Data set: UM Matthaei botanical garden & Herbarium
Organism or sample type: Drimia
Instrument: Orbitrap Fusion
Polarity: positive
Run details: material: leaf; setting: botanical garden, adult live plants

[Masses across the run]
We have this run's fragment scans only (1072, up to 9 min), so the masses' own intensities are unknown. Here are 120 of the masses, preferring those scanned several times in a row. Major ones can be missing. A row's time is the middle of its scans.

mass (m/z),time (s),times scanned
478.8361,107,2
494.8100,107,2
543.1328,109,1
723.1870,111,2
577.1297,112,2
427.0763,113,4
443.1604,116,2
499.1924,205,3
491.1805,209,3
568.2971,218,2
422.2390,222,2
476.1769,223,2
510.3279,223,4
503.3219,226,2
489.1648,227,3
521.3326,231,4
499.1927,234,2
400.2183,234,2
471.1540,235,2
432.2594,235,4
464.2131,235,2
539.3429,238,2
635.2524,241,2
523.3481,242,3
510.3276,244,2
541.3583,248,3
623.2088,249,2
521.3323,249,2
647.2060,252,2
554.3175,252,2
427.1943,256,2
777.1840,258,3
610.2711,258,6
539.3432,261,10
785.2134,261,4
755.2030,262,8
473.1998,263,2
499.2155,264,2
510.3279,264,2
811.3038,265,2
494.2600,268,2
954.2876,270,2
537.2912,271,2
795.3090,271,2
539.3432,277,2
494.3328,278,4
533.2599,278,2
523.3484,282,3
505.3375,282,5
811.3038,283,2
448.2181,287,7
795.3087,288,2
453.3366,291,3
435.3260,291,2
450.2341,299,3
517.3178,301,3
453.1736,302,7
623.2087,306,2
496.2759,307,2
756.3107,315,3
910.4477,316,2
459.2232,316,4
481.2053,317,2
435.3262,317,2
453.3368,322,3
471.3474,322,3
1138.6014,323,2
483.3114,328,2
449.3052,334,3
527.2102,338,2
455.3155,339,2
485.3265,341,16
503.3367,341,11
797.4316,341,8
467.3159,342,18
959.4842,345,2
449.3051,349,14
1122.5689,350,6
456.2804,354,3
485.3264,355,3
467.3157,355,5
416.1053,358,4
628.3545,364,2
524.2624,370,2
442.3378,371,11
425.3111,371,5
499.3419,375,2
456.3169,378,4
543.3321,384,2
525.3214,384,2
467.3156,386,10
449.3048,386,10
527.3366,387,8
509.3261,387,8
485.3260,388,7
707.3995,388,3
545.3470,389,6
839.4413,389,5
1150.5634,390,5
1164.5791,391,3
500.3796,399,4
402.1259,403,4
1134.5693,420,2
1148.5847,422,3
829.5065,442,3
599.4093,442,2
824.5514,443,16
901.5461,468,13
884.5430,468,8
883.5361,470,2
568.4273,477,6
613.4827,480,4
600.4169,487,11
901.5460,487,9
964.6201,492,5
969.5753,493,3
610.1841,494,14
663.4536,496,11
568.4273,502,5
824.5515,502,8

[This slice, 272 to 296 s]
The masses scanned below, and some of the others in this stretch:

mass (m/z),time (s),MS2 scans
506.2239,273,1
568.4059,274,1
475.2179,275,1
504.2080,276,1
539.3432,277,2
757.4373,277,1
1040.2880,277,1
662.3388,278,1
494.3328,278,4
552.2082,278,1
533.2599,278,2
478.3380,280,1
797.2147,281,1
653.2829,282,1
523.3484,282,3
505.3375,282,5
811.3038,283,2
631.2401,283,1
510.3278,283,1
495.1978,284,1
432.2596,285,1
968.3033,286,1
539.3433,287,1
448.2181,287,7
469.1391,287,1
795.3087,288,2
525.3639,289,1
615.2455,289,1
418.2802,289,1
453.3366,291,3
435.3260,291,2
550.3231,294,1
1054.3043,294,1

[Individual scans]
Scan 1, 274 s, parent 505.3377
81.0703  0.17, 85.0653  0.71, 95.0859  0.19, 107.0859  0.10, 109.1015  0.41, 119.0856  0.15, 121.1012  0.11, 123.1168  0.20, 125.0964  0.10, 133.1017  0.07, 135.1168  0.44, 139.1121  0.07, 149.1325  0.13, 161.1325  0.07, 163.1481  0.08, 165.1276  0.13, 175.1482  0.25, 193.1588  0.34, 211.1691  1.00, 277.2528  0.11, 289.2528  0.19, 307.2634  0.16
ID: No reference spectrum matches. Candidate ion formulas, none certain: C26H49O9+, score 0.78. Top candidate: [M+H]+ of C26H48O9. Under C26H49O9+: fragments: 307.2634 C20H35O2+, 277.2528 C19H33O+, 211.1691 C13H23O2+, 193.1588 C13H21O+, 175.1482 C13H19+, 165.1276 C11H17O+, 163.1481 C12H19+, 161.1325 C12H17+, 149.1325 C11H17+, 139.1121 C9H15O+, 135.1168 C10H15+, 133.1017 C10H13+, 125.0964 C8H13O+, 123.1168 C9H15+, 121.1012 C9H13+, 119.0856 C9H11+, 109.1015 C8H13+, 107.0859 C8H11+, 95.0859 C7H11+, 85.0653 C5H9O+, 81.0703 C6H9+.

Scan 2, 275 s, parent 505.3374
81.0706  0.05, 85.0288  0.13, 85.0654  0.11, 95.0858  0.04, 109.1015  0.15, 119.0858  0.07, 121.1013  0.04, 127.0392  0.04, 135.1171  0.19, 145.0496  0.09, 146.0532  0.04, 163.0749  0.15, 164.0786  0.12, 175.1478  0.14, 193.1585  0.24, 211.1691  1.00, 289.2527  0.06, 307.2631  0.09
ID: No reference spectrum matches. Candidate ion formulas, none certain: C26H49O9+, score 0.72. Top candidate: [M+H]+ of C26H48O9. Under C26H49O9+: assigned product ions: 307.2631 C20H35O2+, 211.1691 C13H23O2+, 193.1585 C13H21O+, 175.1478 C13H19+, 163.0749 C10H11O2+, 145.0496 C6H9O4+, 135.1171 C10H15+, 127.0392 C6H7O3+, 121.1013 C9H13+, 119.0858 C9H11+, 109.1015 C8H13+, 95.0858 C7H11+, 85.0654 C5H9O+, 85.0288 C4H5O2+, 81.0706 C6H9+.

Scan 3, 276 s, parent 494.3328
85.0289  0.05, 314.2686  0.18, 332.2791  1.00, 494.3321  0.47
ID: Ion C24H48NO9+, likely [M+H]+ of C24H47NO9; structure open. Confidence 0.99.
Annotated peaks:
- 494.3321: C24H48NO9+ (precursor)
- 332.2791: C18H38NO4+
- 314.2686: C18H36NO3+
- 85.0289: C4H5O2+

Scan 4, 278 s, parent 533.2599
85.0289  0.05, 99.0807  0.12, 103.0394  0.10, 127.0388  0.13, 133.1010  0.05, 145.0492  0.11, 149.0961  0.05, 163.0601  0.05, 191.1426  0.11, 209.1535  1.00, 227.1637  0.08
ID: Ion formula C25H41O12+; adduct and structure open. Confidence 1.00.
Annotated peaks:
- 227.1637: C13H23O3+
- 209.1535: C13H21O2+
- 191.1426: C13H19O+
- 163.0601: C6H11O5+
- 149.0961: C10H13O+
- 145.0492: C6H9O4+
- 133.1010: C10H13+
- 127.0388: C6H7O3+
- 103.0394: C4H7O3+
- 99.0807: C6H11O+
- 85.0289: C4H5O2+

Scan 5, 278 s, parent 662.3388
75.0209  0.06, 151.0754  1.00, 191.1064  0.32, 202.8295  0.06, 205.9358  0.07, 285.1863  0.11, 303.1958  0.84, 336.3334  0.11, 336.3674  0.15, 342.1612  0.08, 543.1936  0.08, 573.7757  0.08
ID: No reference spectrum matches. Candidate ion formulas, none certain: C31H52NO14+, score 0.35.

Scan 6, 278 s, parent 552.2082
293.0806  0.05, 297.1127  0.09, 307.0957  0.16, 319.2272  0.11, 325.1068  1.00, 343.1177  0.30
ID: Ion C26H34NO12+, likely [M+NH4]+ of C26H30O12; structure open. Confidence 0.96.
Structure candidates for C26H30O12 [M+NH4]+, most likely first:
- COc1cc(C2Oc3c(OC)cc(C=CC(=O)OC4OC(CO)C(O)C(O)C4O)cc3C2CO)ccc1O (in silico) (0.06)
- Aegineoside, COc1cc(C2Oc3c(OC)cc(C=CC(=O)O)cc3C2CO)ccc1OC1OC(CO)C(O)C(O)C1O (0.04)
- not listed (0.90)
Annotated peaks:
- 343.1177: C19H19O6+
- 325.1068: C19H17O5+
- 319.2272: C20H31O3+
- 297.1127: C18H17O4+
- 293.0806: C18H13O4+

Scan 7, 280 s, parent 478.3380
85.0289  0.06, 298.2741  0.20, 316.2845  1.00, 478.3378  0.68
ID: Ion C24H48NO8+, likely [M+H]+ of C24H47NO8; structure open. Confidence 0.96.
Annotated peaks:
- 478.3378: C24H48NO8+ (precursor)
- 316.2845: C18H38NO3+
- 298.2741: C18H36NO2+
- 85.0289: C4H5O2+

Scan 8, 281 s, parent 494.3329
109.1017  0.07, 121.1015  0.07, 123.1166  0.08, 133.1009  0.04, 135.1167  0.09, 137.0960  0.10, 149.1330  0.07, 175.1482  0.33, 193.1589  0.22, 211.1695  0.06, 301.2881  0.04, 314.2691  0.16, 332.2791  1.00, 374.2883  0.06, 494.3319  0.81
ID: Ion C24H48NO9+, likely [M+H]+ of C24H47NO9; structure open. Confidence 0.88. Likely class: Fatty Acyls. This scan alone may not settle the call.
Annotated peaks:
- 494.3319: C24H48NO9+ (precursor)
- 332.2791: C18H38NO4+
- 314.2691: C18H36NO3+
- 301.2881: C22H37+
- 211.1695: C13H23O2+
- 193.1589: C13H21O+
- 175.1482: C13H19+
- 149.1330: C11H17+
- 137.0960: C9H13O+
- 135.1167: C10H15+
- 133.1009: C10H13+
- 123.1166: C9H15+
- 121.1015: C9H13+
- 109.1017: C8H13+

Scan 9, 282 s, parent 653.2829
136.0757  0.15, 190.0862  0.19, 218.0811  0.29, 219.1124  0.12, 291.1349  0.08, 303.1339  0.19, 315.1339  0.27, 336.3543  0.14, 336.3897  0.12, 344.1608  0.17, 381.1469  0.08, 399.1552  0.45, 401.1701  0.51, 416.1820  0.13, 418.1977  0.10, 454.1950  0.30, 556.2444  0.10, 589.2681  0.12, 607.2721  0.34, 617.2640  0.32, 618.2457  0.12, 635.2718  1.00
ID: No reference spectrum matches. Candidate ion formulas, none certain: C36H40F3N2O6+, score 0.88; C36H42N2NaO8+, score 0.11. Top candidate: [M+H]+ of C36H39F3N2O6. Under C36H40F3N2O6+: fragments: 635.2718 C36H38F3N2O5+, 618.2457 C36H35F3NO5+, 617.2640 C36H36F3N2O4+, 589.2681 C35H36F3N2O3+, 556.2444 C35H33F3NO2+, 344.1608 C21H21F3N+, 219.1124 C12H15N2O2+, 218.0811 C12H12NO3+, 190.0862 C11H12NO2+, 136.0757 C8H10NO+. Precursor loses H2O to 635.2718, H2O + NH3 to 618.2457, 2 H2O to 617.2640, CH2O2 + H2O to 589.2681.

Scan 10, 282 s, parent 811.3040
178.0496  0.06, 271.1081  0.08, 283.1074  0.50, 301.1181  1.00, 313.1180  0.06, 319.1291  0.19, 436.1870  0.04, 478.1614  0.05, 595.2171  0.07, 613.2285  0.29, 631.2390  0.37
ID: Best ion formula, uncertain: C39H47N4O15+. Confidence 0.60.
Annotated peaks:
- 478.1614: C25H24N3O7+
- 436.1870: C24H26N3O5+
- 319.1291: C16H19N2O5+
- 313.1180: C17H17N2O4+
- 301.1181: C16H17N2O4+
- 283.1074: C16H15N2O3+
- 271.1081: C15H15N2O3+
- 178.0496: C9H8NO3+

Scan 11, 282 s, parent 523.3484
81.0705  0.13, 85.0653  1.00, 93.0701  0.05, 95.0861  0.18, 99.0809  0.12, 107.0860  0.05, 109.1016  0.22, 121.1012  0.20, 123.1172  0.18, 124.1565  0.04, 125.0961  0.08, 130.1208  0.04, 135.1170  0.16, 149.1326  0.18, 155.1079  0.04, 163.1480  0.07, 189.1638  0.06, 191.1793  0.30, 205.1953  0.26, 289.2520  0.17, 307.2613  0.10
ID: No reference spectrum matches. Candidate ion formulas, none certain: C27H47N4O6+, score 0.16. Low-mass fragments fit 163.1480 C12H19+, 149.1326 C11H17+, 135.1170 C10H15+, 123.1172 C9H15+, 121.1012 C9H13+, 109.1016 C8H13+, 99.0809 C6H11O+, 95.0861 C7H11+, 93.0701 C7H9+, 85.0653 C5H9O+, 81.0705 C6H9+.

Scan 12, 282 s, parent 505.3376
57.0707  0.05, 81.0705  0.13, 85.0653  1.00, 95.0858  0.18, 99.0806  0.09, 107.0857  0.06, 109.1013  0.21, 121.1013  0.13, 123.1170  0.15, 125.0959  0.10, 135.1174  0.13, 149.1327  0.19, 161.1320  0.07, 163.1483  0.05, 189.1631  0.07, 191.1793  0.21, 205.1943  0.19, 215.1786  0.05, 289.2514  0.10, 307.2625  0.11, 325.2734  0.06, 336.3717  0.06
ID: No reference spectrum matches. Candidate ion formulas, none certain: C26H49O9+, score 0.77. Top candidate: [M+H]+ of C26H48O9. Under C26H49O9+: assigned product ions: 325.2734 C20H37O3+, 307.2625 C20H35O2+, 215.1786 C16H23+, 205.1943 C15H25+, 191.1793 C14H23+, 189.1631 C14H21+, 163.1483 C12H19+, 161.1320 C12H17+, 149.1327 C11H17+, 135.1174 C10H15+, 125.0959 C8H13O+, 123.1170 C9H15+, 121.1013 C9H13+, 109.1013 C8H13+, 107.0857 C8H11+, 99.0806 C6H11O+, 95.0858 C7H11+, 85.0653 C5H9O+, 81.0705 C6H9+, 57.0707 C4H9+.

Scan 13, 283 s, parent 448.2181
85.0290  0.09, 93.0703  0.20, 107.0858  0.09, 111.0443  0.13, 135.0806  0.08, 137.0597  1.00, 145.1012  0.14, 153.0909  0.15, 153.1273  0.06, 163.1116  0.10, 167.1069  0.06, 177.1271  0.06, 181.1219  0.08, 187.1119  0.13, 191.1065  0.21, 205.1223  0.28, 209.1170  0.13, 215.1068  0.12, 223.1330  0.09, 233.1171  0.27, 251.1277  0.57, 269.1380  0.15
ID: Ion C20H34NO10+, likely [M+NH4]+ of C20H30O10; structure open. Confidence 0.99.
Annotated peaks:
- 269.1380: C14H21O5+
- 251.1277: C14H19O4+
- 233.1171: C14H17O3+
- 223.1330: C13H19O3+
- 215.1068: C14H15O2+
- 209.1170: C12H17O3+
- 205.1223: C13H17O2+
- 191.1065: C12H15O2+
- 187.1119: C13H15O+
- 181.1219: C11H17O2+
- 177.1271: C12H17O+
- 167.1069: C10H15O2+
- 163.1116: C11H15O+
- 153.1273: C10H17O+
- 153.0909: C9H13O2+
- 145.1012: C11H13+
- 137.0597: C8H9O2+
- 135.0806: C9H11O+
- 111.0443: C6H7O2+
- 107.0858: C8H11+
- 93.0703: C7H9+
- 85.0290: C4H5O2+

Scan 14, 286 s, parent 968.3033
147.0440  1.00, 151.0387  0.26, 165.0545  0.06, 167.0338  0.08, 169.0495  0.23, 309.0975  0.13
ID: Ion C43H54NO24+, likely [M+NH4]+ of C43H50O24; structure open. Confidence 0.79.
Annotated peaks:
- 309.0975: C15H17O7+
- 169.0495: C8H9O4+
- 167.0338: C8H7O4+
- 165.0545: C9H9O3+
- 151.0387: C8H7O3+
- 147.0440: C9H7O2+

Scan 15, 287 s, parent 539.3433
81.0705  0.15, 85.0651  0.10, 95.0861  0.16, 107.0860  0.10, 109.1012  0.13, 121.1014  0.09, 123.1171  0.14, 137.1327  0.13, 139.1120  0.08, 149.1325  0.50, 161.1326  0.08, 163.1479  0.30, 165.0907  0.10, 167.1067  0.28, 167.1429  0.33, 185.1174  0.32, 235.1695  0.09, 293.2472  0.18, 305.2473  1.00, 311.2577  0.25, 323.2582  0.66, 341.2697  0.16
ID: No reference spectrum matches. Candidate ion formulas, none certain: C27H47N4O7+, score 0.16. Low-mass fragments fit 163.1479 C12H19+, 161.1326 C12H17+, 149.1325 C11H17+, 139.1120 C9H15O+, 137.1327 C10H17+, 123.1171 C9H15+, 121.1014 C9H13+, 109.1012 C8H13+, 107.0860 C8H11+, 95.0861 C7H11+, 85.0651 C5H9O+, 81.0705 C6H9+.

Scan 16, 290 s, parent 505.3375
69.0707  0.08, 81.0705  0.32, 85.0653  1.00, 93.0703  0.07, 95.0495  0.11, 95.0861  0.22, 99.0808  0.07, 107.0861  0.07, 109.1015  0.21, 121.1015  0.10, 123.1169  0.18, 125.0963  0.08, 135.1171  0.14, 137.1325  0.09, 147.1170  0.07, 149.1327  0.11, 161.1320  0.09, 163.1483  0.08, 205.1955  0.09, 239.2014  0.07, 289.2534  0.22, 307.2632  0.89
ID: Best ion formula, uncertain: C26H49O9+. Another ion of the same compound would help confirm this. Confidence 0.59.
Annotated peaks:
- 307.2632: C20H35O2+
- 239.2014: C15H27O2+
- 205.1955: C15H25+
- 163.1483: C12H19+
- 161.1320: C12H17+
- 149.1327: C11H17+
- 147.1170: C11H15+
- 137.1325: C10H17+
- 135.1171: C10H15+
- 125.0963: C8H13O+
- 123.1169: C9H15+
- 121.1015: C9H13+
- 109.1015: C8H13+
- 107.0861: C8H11+
- 99.0808: C6H11O+
- 95.0861: C7H11+
- 95.0495: C6H7O+
- 93.0703: C7H9+
- 85.0653: C5H9O+
- 81.0705: C6H9+
- 69.0707: C5H9+

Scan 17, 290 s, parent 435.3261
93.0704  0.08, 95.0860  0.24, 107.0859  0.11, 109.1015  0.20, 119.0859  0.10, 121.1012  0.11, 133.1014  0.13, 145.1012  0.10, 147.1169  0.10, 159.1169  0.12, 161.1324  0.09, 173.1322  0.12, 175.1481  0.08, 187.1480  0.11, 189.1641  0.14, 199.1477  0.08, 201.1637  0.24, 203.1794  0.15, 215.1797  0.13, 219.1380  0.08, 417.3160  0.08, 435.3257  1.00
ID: Ion formula C30H43O2+; adduct and structure open. Confidence 1.00.
Annotated peaks:
- 435.3257: C30H43O2+ (precursor)
- 417.3160: C30H41O+
- 219.1380: C14H19O2+
- 215.1797: C16H23+
- 203.1794: C15H23+
- 201.1637: C15H21+
- 199.1477: C15H19+
- 189.1641: C14H21+
- 187.1480: C14H19+
- 175.1481: C13H19+
- 173.1322: C13H17+
- 161.1324: C12H17+
- 159.1169: C12H15+
- 147.1169: C11H15+
- 145.1012: C11H13+
- 133.1014: C10H13+
- 121.1012: C9H13+
- 119.0859: C9H11+
- 109.1015: C8H13+
- 107.0859: C8H11+
- 95.0860: C7H11+
- 93.0704: C7H9+

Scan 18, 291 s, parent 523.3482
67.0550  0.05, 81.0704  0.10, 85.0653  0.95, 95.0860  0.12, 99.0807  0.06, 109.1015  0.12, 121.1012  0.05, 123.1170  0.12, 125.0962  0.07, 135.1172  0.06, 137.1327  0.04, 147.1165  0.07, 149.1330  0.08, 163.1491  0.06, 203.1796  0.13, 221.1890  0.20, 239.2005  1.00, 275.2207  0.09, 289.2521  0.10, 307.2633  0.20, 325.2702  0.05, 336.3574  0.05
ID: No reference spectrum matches. Candidate ion formulas, none certain: C27H47N4O6+, score 0.11. Low-mass fragments fit 163.1491 C12H19+, 149.1330 C11H17+, 147.1165 C11H15+, 135.1172 C10H15+, 125.0962 C8H13O+, 123.1170 C9H15+, 121.1012 C9H13+, 109.1015 C8H13+, 99.0807 C6H11O+, 95.0860 C7H11+, 85.0653 C5H9O+, 81.0704 C6H9+.

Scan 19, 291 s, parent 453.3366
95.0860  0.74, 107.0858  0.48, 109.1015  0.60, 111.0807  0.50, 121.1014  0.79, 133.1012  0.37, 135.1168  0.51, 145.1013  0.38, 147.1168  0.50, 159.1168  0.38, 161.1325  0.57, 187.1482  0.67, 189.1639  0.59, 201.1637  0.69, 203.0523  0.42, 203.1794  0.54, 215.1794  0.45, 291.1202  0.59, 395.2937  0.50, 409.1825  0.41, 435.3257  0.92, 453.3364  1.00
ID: Ion formula C30H45O3+; adduct and structure open. Confidence 1.00.
Annotated peaks:
- 453.3364: C30H45O3+ (precursor)
- 435.3257: C30H43O2+
- 395.2937: C27H39O2+
- 215.1794: C16H23+
- 203.1794: C15H23+
- 201.1637: C15H21+
- 189.1639: C14H21+
- 187.1482: C14H19+
- 161.1325: C12H17+
- 159.1168: C12H15+
- 147.1168: C11H15+
- 145.1013: C11H13+
- 135.1168: C10H15+
- 133.1012: C10H13+
- 121.1014: C9H13+
- 111.0807: C7H11O+
- 109.1015: C8H13+
- 107.0858: C8H11+
- 95.0860: C7H11+

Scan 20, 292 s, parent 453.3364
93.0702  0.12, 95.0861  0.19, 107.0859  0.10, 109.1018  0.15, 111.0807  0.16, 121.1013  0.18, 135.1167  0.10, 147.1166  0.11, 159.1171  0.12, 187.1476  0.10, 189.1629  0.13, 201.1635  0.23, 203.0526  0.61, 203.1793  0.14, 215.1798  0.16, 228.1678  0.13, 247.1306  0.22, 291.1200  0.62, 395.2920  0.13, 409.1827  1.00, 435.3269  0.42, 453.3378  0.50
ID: Ion formula C30H45O3+; adduct and structure open.

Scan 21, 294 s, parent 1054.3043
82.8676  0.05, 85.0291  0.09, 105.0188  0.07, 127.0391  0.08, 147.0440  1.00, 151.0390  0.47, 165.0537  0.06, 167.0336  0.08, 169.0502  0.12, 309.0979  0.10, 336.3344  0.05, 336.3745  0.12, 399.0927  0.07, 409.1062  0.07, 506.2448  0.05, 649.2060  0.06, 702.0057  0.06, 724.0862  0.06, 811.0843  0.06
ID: Best ion formula, uncertain: C46H56NO27+. Confidence 0.53.
Annotated peaks:
- 811.0843: C32H27O25+
- 724.0862: C25H26NO24+
- 702.0057: C24H16NO24+
- 649.2060: C20H41O23+
- 506.2448: C19H40NO14+
- 409.1062: C26H17O5+
- 399.0927: C17H19O11+
- 309.0979: C15H17O7+
- 169.0502: C8H9O4+
- 167.0336: C8H7O4+
- 151.0390: C8H7O3+
- 147.0440: C9H7O2+
- 127.0391: C6H7O3+
- 105.0188: C3H5O4+
- 85.0291: C4H5O2+

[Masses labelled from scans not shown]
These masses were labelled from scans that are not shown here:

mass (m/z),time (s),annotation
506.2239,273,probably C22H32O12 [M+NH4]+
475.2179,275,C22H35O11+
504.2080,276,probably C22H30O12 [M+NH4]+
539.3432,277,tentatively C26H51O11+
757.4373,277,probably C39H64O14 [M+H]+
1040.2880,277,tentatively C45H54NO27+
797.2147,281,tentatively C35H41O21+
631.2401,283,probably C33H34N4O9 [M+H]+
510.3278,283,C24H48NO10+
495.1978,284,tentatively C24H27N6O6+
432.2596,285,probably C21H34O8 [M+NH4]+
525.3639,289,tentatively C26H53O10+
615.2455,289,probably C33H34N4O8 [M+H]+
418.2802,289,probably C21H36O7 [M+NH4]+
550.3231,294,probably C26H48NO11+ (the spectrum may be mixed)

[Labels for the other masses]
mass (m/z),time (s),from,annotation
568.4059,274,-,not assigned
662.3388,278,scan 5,not assigned
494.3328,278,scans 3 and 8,probably C24H47NO9 [M+H]+
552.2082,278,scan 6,probably C26H30O12 [M+NH4]+
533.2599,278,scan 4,C25H41O12+
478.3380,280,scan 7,probably C24H47NO8 [M+H]+
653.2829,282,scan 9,not assigned
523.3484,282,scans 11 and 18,not assigned
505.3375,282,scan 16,tentatively C26H49O9+
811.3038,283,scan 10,tentatively C39H47N4O15+
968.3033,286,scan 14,probably C43H50O24 [M+NH4]+
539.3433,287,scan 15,not assigned
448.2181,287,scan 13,probably C20H30O10 [M+NH4]+
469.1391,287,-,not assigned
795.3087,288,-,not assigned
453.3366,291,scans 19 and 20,C30H45O3+
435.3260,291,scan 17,C30H43O2+
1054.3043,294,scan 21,tentatively C46H56NO27+